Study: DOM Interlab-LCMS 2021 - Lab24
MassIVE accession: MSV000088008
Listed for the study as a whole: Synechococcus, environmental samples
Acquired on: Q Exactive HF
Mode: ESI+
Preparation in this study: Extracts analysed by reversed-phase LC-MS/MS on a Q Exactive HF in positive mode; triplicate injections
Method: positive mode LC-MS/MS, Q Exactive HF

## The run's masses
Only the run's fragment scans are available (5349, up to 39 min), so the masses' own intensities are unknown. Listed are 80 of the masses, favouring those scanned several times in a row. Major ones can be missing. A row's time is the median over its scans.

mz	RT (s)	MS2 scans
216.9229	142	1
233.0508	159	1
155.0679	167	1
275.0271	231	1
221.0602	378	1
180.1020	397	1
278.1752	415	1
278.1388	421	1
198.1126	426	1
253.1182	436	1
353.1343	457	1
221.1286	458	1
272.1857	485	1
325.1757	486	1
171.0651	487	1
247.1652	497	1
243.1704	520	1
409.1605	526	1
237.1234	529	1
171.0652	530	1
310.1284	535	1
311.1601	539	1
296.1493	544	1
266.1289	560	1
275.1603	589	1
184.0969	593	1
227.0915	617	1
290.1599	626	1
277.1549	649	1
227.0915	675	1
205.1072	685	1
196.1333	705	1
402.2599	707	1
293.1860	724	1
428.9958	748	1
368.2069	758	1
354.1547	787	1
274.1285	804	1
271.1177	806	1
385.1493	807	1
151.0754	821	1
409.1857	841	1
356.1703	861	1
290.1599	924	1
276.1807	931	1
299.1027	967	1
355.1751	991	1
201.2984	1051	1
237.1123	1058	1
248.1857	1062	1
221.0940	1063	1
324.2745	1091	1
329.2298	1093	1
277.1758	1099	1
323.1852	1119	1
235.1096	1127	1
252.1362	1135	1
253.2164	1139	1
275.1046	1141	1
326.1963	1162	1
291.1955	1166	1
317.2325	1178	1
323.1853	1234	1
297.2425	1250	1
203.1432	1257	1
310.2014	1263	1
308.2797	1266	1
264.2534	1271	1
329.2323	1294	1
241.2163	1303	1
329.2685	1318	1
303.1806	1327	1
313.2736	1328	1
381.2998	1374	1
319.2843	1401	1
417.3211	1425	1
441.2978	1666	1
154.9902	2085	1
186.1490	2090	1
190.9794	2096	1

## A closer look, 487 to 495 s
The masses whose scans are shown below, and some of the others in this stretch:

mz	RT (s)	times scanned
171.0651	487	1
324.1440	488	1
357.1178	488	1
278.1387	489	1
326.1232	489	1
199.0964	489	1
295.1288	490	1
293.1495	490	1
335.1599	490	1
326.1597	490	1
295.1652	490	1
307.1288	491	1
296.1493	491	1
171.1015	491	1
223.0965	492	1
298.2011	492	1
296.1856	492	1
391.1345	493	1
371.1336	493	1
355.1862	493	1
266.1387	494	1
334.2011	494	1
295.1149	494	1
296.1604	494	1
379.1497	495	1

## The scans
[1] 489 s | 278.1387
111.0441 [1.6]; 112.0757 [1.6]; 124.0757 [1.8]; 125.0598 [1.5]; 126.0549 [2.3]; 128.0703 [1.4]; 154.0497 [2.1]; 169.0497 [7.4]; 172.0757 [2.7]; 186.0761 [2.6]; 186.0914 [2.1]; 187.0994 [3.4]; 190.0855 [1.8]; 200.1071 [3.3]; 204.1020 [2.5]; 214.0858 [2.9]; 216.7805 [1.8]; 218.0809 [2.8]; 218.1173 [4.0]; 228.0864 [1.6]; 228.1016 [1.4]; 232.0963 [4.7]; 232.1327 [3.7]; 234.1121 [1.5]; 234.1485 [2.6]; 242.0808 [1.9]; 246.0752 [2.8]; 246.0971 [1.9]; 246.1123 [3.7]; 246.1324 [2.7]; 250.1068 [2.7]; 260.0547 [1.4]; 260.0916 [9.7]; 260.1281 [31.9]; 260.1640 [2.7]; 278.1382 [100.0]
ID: The ion is C15H20NO4+.
Assigned peaks: 111.0441 C6H7O2+; 112.0757 C6H10NO+; 124.0757 C7H10NO+; 125.0598 C7H9O2+; 126.0549 C6H8NO2+; 128.0703 C6H10NO2+; 154.0497 C7H8NO3+; 169.0497 C8H9O4+; 172.0757 C11H10NO+; 186.0761 C8H12NO4+; 186.0914 C12H12NO+; 187.0994 C12H13NO+•; 190.0855 C11H12NO2+; 200.1071 C13H14NO+; 204.1020 C12H14NO2+; 214.0858 C13H12NO2+; 218.0809 C12H12NO3+; 218.1173 C13H16NO2+; 228.1016 C14H14NO2+; 232.0963 C13H14NO3+; 232.1327 C14H18NO2+; 234.1121 C13H16NO3+; 234.1485 C14H20NO2+; 246.1123 C14H16NO3+; 250.1068 C13H16NO4+; 260.1281 C15H18NO3+; 278.1382 C15H20NO4+ (precursor)

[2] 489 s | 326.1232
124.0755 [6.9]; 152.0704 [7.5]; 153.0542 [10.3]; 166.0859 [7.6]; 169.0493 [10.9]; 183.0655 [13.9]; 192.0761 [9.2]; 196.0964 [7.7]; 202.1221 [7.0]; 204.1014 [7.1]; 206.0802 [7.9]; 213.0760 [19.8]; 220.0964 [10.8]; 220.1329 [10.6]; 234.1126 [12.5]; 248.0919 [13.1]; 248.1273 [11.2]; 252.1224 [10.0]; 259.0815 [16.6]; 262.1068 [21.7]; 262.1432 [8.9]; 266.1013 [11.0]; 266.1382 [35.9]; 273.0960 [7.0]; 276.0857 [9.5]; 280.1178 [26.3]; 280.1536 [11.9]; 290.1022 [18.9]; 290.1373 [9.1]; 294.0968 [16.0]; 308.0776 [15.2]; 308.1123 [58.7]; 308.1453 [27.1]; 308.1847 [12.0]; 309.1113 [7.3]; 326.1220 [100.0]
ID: Tentatively O=C(O)CCCC(NC(Cc1ccc(O)cc1)C(=O)O)C(=O)O or a related isomer (C15H19NO7, [M+H]+).
Candidates for C15H19NO7 [M+H]+, with the chance of each: O=C(O)CCCC(NC(Cc1ccc(O)cc1)C(=O)O)C(=O)O (44%); other (56%)
Assigned peaks: 124.0755 C7H10NO+; 152.0704 C8H10NO2+; 153.0542 C8H9O3+; 166.0859 C9H12NO2+; 169.0493 C8H9O4+; 183.0655 C9H11O4+; 196.0964 C10H14NO3+; 202.1221 C13H16NO+; 204.1014 C12H14NO2+; 213.0760 C10H13O5+; 220.0964 C12H14NO3+; 220.1329 C13H18NO2+; 234.1126 C13H16NO3+; 248.0919 C13H14NO4+; 252.1224 C13H18NO4+; 259.0815 C11H15O7+; 262.1068 C14H16NO4+; 280.1178 C14H18NO5+; 290.1022 C15H16NO5+; 294.0968 C14H16NO6+; 308.1123 C15H18NO6+; 326.1220 C15H20NO7+ (precursor)

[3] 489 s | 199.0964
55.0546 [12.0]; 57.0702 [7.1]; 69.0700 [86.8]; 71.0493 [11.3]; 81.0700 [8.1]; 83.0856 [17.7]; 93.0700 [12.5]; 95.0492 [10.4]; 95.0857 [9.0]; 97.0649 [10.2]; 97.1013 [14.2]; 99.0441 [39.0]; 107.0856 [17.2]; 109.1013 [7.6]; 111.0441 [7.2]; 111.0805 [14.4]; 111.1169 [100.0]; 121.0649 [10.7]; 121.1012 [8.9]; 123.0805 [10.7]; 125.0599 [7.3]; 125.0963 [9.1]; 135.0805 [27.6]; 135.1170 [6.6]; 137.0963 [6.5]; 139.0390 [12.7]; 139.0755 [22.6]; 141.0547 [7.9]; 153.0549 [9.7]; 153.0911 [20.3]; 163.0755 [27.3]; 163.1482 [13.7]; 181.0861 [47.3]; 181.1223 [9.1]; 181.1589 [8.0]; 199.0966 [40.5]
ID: Likely formula C10H14O4 ([M+H]+, ion C10H15O4+).
Assigned peaks: 55.0546 C4H7+; 57.0702 C4H9+; 69.0700 C5H9+; 71.0493 C4H7O+; 81.0700 C6H9+; 83.0856 C6H11+; 93.0700 C7H9+; 95.0492 C6H7O+; 95.0857 C7H11+; 97.0649 C6H9O+; 97.1013 C7H13+; 99.0441 C5H7O2+; 107.0856 C8H11+; 109.1013 C8H13+; 111.0441 C6H7O2+; 111.0805 C7H11O+; 111.1169 C8H15+; 121.0649 C8H9O+; 121.1012 C9H13+; 123.0805 C8H11O+; 125.0599 C7H9O2+; 125.0963 C8H13O+; 135.0805 C9H11O+; 137.0963 C9H13O+; 139.0390 C7H7O3+; 139.0755 C8H11O2+; 141.0547 C7H9O3+; 153.0549 C8H9O3+; 153.0911 C9H13O2+; 163.0755 C10H11O2+; 181.0861 C10H13O3+; 199.0966 C10H15O4+ (precursor)

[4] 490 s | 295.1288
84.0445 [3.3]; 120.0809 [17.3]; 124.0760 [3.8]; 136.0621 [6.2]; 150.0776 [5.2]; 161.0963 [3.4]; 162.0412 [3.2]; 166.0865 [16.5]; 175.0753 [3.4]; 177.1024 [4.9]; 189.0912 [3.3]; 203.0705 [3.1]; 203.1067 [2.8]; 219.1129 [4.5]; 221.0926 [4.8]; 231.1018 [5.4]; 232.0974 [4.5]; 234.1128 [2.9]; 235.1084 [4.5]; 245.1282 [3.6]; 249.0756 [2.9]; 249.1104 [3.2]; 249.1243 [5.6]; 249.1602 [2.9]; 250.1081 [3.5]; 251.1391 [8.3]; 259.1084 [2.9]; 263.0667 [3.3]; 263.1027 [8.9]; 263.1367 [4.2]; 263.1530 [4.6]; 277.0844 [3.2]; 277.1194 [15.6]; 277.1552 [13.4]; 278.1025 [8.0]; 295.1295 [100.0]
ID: The ion is C14H19N2O5+. Likely class: Carboxylic acids and derivatives.
Assigned peaks: 84.0445 C4H6NO+; 120.0809 C8H10N+; 124.0760 C7H10NO+; 161.0963 C11H13O+; 166.0865 C9H12NO2+; 175.0753 C11H11O2+; 177.1024 C10H13N2O+; 189.0912 C12H13O2+; 203.0705 C12H11O3+; 203.1067 C13H15O2+; 219.1129 C12H15N2O2+; 221.0926 C11H13N2O3+; 232.0974 C13H14NO3+; 234.1128 C13H16NO3+; 235.1084 C12H15N2O3+; 249.0756 C13H13O5+; 249.1243 C13H17N2O3+; 250.1081 C13H16NO4+; 251.1391 C13H19N2O3+; 259.1084 C14H15N2O3+; 263.1027 C13H15N2O4+; 277.1194 C14H17N2O4+; 278.1025 C14H16NO5+; 295.1295 C14H19N2O5+ (precursor)

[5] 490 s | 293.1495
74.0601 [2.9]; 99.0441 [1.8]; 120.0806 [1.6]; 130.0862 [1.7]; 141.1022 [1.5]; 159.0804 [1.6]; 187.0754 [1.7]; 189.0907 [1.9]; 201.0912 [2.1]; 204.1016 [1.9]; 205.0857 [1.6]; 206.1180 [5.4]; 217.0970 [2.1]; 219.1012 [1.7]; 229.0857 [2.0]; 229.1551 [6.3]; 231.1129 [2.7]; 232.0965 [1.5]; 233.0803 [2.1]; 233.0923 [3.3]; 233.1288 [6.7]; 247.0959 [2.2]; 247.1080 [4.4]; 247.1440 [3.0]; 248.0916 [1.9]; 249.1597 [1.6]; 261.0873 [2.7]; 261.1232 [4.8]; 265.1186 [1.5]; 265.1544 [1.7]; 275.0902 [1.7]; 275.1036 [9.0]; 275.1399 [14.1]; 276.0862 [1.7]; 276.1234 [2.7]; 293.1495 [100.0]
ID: The ion is C15H21N2O4+.
Assigned peaks: 74.0601 C3H8NO+; 99.0441 C5H7O2+; 120.0806 C8H10N+; 130.0862 C6H12NO2+; 141.1022 C7H13N2O+; 159.0804 C11H11O+; 187.0754 C12H11O2+; 189.0907 C12H13O2+; 201.0912 C13H13O2+; 204.1016 C12H14NO2+; 205.0857 C12H13O3+; 206.1180 C12H16NO2+; 217.0970 C12H13N2O2+; 219.1012 C13H15O3+; 229.0857 C14H13O3+; 231.1129 C13H15N2O2+; 232.0965 C13H14NO3+; 233.0803 C13H13O4+; 233.0923 C12H13N2O3+; 233.1288 C13H17N2O2+; 247.0959 C14H15O4+; 247.1080 C13H15N2O3+; 247.1440 C14H19N2O2+; 248.0916 C13H14NO4+; 249.1597 C14H21N2O2+; 261.1232 C14H17N2O3+; 265.1186 C13H17N2O4+; 265.1544 C14H21N2O3+; 275.1399 C15H19N2O3+; 276.1234 C15H18NO4+; 293.1495 C15H21N2O4+ (precursor)

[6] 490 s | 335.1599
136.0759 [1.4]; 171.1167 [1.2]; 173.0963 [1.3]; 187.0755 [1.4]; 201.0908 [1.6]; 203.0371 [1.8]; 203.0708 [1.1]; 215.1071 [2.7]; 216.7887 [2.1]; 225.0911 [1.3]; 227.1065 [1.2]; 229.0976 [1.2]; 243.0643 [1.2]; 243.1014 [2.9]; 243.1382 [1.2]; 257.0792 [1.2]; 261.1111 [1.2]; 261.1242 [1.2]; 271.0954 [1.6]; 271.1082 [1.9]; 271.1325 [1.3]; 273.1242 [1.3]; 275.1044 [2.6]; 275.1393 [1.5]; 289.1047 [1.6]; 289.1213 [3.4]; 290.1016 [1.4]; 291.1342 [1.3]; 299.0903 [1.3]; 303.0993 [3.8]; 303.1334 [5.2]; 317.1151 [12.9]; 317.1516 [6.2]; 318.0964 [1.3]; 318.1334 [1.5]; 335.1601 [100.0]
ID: The ion is C17H23N2O5+.

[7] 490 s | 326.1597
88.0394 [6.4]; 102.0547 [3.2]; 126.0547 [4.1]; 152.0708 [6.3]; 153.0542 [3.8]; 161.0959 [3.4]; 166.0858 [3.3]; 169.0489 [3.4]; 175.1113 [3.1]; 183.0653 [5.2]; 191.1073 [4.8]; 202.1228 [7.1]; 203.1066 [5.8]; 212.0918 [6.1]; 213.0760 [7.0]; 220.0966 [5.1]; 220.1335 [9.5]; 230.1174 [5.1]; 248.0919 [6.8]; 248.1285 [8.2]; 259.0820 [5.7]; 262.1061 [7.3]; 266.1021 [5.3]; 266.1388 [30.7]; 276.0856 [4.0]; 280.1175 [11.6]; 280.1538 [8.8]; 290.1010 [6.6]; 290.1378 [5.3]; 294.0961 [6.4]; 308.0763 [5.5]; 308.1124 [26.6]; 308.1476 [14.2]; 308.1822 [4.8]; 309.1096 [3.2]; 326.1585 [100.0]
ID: Likely formula C16H23NO6 ([M+H]+, ion C16H24NO6+).
Assigned peaks: 88.0394 C3H6NO2+; 102.0547 C4H8NO2+; 126.0547 C6H8NO2+; 152.0708 C8H10NO2+; 153.0542 C8H9O3+; 161.0959 C11H13O+; 166.0858 C9H12NO2+; 169.0489 C8H9O4+; 175.1113 C12H15O+; 183.0653 C9H11O4+; 191.1073 C12H15O2+; 202.1228 C13H16NO+; 203.1066 C13H15O2+; 212.0918 C10H14NO4+; 213.0760 C10H13O5+; 220.0966 C12H14NO3+; 220.1335 C13H18NO2+; 230.1174 C14H16NO2+; 248.0919 C13H14NO4+; 248.1285 C14H18NO3+; 266.1021 C13H16NO5+; 266.1388 C14H20NO4+; 280.1175 C14H18NO5+; 280.1538 C15H22NO4+; 326.1585 C16H24NO6+ (precursor)

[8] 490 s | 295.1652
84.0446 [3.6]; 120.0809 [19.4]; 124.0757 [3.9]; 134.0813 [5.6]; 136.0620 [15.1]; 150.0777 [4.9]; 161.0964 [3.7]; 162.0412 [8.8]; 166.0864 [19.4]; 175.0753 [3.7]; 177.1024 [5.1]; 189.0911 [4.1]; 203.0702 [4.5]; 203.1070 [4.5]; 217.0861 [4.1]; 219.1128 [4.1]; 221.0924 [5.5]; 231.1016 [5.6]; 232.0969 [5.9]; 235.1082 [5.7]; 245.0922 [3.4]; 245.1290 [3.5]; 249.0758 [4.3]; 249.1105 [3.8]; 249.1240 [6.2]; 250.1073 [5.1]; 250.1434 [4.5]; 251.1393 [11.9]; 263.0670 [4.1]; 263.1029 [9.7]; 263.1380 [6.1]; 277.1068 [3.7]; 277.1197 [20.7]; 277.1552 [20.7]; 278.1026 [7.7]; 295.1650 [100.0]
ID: Ion formula probably C15H23N2O4+. This ion alone may not settle the call.
Assigned peaks: 84.0446 C4H6NO+; 120.0809 C8H10N+; 124.0757 C7H10NO+; 134.0813 C5H12NO3+; 161.0964 C11H13O+; 166.0864 C9H12NO2+; 175.0753 C11H11O2+; 177.1024 C10H13N2O+; 189.0911 C12H13O2+; 203.0702 C12H11O3+; 203.1070 C13H15O2+; 217.0861 C13H13O3+; 219.1128 C12H15N2O2+; 221.0924 C11H13N2O3+; 231.1016 C14H15O3+; 232.0969 C13H14NO3+; 235.1082 C12H15N2O3+; 245.1290 C14H17N2O2+; 249.1240 C13H17N2O3+; 250.1073 C13H16NO4+; 250.1434 C14H20NO3+; 251.1393 C13H19N2O3+; 277.1552 C15H21N2O3+; 295.1650 C15H23N2O4+ (precursor)

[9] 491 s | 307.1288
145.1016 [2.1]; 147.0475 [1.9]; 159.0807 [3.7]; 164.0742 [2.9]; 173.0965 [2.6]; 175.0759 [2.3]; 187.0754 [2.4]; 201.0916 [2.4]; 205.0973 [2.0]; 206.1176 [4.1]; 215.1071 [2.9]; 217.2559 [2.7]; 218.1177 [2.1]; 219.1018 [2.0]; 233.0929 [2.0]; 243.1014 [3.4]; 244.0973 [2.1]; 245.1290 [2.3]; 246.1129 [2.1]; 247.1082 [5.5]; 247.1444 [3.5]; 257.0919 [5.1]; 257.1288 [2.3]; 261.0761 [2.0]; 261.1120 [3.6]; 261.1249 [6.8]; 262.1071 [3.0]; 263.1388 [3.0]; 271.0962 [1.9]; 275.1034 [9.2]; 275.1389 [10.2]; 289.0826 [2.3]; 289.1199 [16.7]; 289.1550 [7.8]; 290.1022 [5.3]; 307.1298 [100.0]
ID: The ion is C15H19N2O5+.
Assigned peaks: 145.1016 C11H13+; 159.0807 C11H11O+; 173.0965 C12H13O+; 175.0759 C11H11O2+; 187.0754 C12H11O2+; 201.0916 C13H13O2+; 205.0973 C11H13N2O2+; 206.1176 C12H16NO2+; 215.1071 C14H15O2+; 218.1177 C13H16NO2+; 219.1018 C13H15O3+; 233.0929 C12H13N2O3+; 244.0973 C14H14NO3+; 245.1290 C14H17N2O2+; 246.1129 C14H16NO3+; 247.1082 C13H15N2O3+; 257.0919 C14H13N2O3+; 261.0761 C14H13O5+; 262.1071 C14H16NO4+; 263.1388 C14H19N2O3+; 275.1034 C14H15N2O4+; 290.1022 C15H16NO5+; 307.1298 C15H19N2O5+ (precursor)

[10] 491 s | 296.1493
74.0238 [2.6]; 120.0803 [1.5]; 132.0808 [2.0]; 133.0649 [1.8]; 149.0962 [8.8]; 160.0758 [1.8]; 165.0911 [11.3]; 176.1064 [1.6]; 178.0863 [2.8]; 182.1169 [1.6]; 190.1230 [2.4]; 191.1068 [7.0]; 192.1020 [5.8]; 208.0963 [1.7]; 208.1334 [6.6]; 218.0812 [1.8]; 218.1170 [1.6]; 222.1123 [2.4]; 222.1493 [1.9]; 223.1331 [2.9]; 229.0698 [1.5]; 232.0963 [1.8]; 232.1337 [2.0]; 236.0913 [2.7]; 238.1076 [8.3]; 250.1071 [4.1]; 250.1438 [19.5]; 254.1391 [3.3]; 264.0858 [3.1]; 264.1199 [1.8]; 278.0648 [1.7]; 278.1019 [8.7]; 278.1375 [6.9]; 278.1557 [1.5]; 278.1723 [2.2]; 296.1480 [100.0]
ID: Likely formula C15H21NO5 ([M+H]+, ion C15H22NO5+).
Assigned peaks: 74.0238 C2H4NO2+; 120.0803 C8H10N+; 132.0808 C9H10N+; 133.0649 C9H9O+; 149.0962 C10H13O+; 160.0758 C10H10NO+; 165.0911 C10H13O2+; 176.1064 C11H14NO+; 178.0863 C10H12NO2+; 182.1169 C10H16NO2+; 190.1230 C12H16NO+; 191.1068 C12H15O2+; 192.1020 C11H14NO2+; 208.0963 C11H14NO3+; 208.1334 C12H18NO2+; 218.0812 C12H12NO3+; 218.1170 C13H16NO2+; 222.1123 C12H16NO3+; 222.1493 C13H20NO2+; 223.1331 C13H19O3+; 232.0963 C13H14NO3+; 232.1337 C14H18NO2+; 236.0913 C12H14NO4+; 238.1076 C12H16NO4+; 250.1071 C13H16NO4+; 250.1438 C14H20NO3+; 254.1391 C13H20NO4+; 296.1480 C15H22NO5+ (precursor)

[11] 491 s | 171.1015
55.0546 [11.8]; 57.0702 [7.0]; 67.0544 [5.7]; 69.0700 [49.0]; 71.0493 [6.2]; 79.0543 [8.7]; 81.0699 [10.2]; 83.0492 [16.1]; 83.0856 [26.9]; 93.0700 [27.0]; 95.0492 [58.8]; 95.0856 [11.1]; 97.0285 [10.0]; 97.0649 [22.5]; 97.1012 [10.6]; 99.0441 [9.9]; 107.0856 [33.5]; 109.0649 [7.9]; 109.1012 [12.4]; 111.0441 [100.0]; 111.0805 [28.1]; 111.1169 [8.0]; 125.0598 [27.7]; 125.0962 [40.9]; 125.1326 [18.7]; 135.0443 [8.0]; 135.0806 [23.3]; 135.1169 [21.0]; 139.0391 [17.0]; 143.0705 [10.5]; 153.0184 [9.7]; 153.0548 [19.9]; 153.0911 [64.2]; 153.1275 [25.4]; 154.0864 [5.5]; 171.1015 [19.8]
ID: Likely formula C9H14O3 ([M+H]+, ion C9H15O3+).
Assigned peaks: 55.0546 C4H7+; 57.0702 C4H9+; 67.0544 C5H7+; 69.0700 C5H9+; 71.0493 C4H7O+; 79.0543 C6H7+; 81.0699 C6H9+; 83.0492 C5H7O+; 83.0856 C6H11+; 93.0700 C7H9+; 95.0492 C6H7O+; 95.0856 C7H11+; 97.0285 C5H5O2+; 97.0649 C6H9O+; 97.1012 C7H13+; 99.0441 C5H7O2+; 107.0856 C8H11+; 109.0649 C7H9O+; 109.1012 C8H13+; 111.0441 C6H7O2+; 111.0805 C7H11O+; 125.0598 C7H9O2+; 125.0962 C8H13O+; 135.0806 C9H11O+; 143.0705 C7H11O3+; 153.0911 C9H13O2+; 171.1015 C9H15O3+ (precursor)

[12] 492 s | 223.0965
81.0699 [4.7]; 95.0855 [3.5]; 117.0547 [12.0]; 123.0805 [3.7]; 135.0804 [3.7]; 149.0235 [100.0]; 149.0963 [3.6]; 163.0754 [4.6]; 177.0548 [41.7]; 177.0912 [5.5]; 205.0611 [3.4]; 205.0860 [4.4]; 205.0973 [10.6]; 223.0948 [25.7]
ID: Likely formula C12H14O4 ([M+H]+, ion C12H15O4+).
Candidates for C12H14O4 [M+H]+, with the chance of each: Diethyl phthalate, CCOC(=O)c1ccccc1C(=O)OCC (18%); other (82%)
Assigned peaks: 81.0699 C6H9+; 117.0547 C5H9O3+; 149.0235 C8H5O3+; 163.0754 C10H11O2+; 177.0548 C10H9O3+; 177.0912 C11H13O2+; 205.0860 C12H13O3+; 223.0948 C12H15O4+ (precursor)

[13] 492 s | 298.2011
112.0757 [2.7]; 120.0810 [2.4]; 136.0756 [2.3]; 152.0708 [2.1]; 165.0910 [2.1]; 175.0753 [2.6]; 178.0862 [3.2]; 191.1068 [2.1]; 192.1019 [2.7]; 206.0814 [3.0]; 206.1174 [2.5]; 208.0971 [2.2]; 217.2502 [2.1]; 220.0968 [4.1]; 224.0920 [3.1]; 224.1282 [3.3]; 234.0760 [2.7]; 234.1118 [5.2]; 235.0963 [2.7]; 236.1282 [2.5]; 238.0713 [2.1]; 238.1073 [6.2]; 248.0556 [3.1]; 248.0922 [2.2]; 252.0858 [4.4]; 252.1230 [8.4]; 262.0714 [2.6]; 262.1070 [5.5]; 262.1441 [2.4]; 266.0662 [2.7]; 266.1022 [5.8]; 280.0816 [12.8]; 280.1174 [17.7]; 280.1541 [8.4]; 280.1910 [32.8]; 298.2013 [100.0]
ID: Ion formula probably C16H28NO4+.

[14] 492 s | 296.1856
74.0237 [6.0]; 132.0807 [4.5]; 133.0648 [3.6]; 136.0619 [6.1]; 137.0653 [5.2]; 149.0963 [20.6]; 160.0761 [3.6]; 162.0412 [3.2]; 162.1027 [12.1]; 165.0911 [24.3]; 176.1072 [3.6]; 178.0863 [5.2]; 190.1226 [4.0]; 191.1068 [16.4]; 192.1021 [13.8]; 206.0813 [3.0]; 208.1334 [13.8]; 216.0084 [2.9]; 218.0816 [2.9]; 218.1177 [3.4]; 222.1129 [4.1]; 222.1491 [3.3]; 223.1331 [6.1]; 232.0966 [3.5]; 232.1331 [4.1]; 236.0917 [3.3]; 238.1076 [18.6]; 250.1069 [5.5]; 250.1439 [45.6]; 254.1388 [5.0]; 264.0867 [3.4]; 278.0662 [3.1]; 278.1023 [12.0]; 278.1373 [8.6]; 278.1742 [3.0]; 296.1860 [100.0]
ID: The ion is C16H26NO4+.
Assigned peaks: 74.0237 C2H4NO2+; 132.0807 C9H10N+; 133.0648 C9H9O+; 149.0963 C10H13O+; 160.0761 C10H10NO+; 165.0911 C10H13O2+; 176.1072 C11H14NO+; 178.0863 C10H12NO2+; 190.1226 C12H16NO+; 191.1068 C12H15O2+; 192.1021 C11H14NO2+; 208.1334 C12H18NO2+; 218.1177 C13H16NO2+; 222.1129 C12H16NO3+; 222.1491 C13H20NO2+; 223.1331 C13H19O3+; 232.1331 C14H18NO2+; 238.1076 C12H16NO4+; 250.1439 C14H20NO3+; 254.1388 C13H20NO4+; 296.1860 C16H26NO4+ (precursor)

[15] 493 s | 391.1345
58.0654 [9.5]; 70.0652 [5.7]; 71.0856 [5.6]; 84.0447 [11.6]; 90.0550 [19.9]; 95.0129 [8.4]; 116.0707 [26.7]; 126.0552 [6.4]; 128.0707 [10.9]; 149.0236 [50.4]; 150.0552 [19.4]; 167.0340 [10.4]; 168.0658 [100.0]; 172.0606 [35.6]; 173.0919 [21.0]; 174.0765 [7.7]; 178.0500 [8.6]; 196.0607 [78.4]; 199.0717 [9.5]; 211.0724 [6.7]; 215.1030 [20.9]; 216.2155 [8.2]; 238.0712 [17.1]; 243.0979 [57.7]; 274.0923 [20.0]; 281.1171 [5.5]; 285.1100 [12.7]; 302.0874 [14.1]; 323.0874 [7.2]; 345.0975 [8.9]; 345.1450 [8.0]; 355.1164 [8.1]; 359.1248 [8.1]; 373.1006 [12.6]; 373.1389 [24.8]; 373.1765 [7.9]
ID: Level 4: C15H22N2O10 | [M+H]+.
Assigned peaks: 58.0654 C3H8N+; 70.0652 C4H8N+; 71.0856 C5H11+; 84.0447 C4H6NO+; 90.0550 C3H8NO2+; 95.0129 C5H3O2+; 116.0707 C5H10NO2+; 126.0552 C6H8NO2+; 128.0707 C6H10NO2+; 149.0236 C8H5O3+; 150.0552 C8H8NO2+; 167.0340 C8H7O4+; 168.0658 C8H10NO3+; 172.0606 C7H10NO4+; 173.0919 C7H13N2O3+; 174.0765 C7H12NO4+; 178.0500 C9H8NO3+; 196.0607 C9H10NO4+; 199.0717 C8H11N2O4+; 211.0724 C9H11N2O4+; 215.1030 C9H15N2O4+; 238.0712 C11H12NO5+; 243.0979 C10H15N2O5+; 274.0923 C11H16NO7+; 302.0874 C12H16NO8+; 323.0874 C14H15N2O7+; 373.1006 C15H19NO10+•

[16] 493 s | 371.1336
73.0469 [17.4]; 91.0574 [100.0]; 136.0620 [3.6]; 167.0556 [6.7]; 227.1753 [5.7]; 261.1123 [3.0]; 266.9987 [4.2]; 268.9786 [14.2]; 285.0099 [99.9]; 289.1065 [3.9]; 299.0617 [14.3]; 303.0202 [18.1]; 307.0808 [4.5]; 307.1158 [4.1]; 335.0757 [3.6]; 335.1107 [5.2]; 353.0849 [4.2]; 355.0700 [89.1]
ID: Likely siloxane background ion.

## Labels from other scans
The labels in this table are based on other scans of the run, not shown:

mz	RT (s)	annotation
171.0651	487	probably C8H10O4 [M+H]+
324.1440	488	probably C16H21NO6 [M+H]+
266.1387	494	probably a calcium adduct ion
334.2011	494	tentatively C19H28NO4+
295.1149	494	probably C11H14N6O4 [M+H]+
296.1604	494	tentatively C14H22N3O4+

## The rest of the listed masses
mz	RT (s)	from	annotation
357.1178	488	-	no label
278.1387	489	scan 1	C15H20NO4+
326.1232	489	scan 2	tentatively O=C(O)CCCC(NC(Cc1ccc(O)cc1)C(=O)O)C(=O)O or an isomer, C15H19NO7 [M+H]+
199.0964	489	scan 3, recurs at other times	probably C10H14O4 [M+H]+ (perhaps background, or a peak's tail)
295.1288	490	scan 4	C14H19N2O5+
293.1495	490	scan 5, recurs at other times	C15H21N2O4+ (perhaps background, or a peak's tail)
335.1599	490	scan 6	probably C17H23N2O5+
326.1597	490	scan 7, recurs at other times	probably C16H23NO6 [M+H]+ (perhaps background, or a peak's tail)
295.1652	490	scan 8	tentatively C15H23N2O4+
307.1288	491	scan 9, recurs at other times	C15H19N2O5+ (perhaps background, or a peak's tail)
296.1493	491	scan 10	probably C15H21NO5 [M+H]+
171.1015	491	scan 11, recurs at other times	probably C9H14O3 [M+H]+ (perhaps background, or a peak's tail)
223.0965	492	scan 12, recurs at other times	probably C12H14O4 [M+H]+ (perhaps background, or a peak's tail)
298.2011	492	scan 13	tentatively C16H28NO4+
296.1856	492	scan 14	C16H26NO4+
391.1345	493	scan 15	probably C15H22N2O10 [M+H]+
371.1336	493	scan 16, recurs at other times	probably a siloxane background ion (perhaps background, or a peak's tail)
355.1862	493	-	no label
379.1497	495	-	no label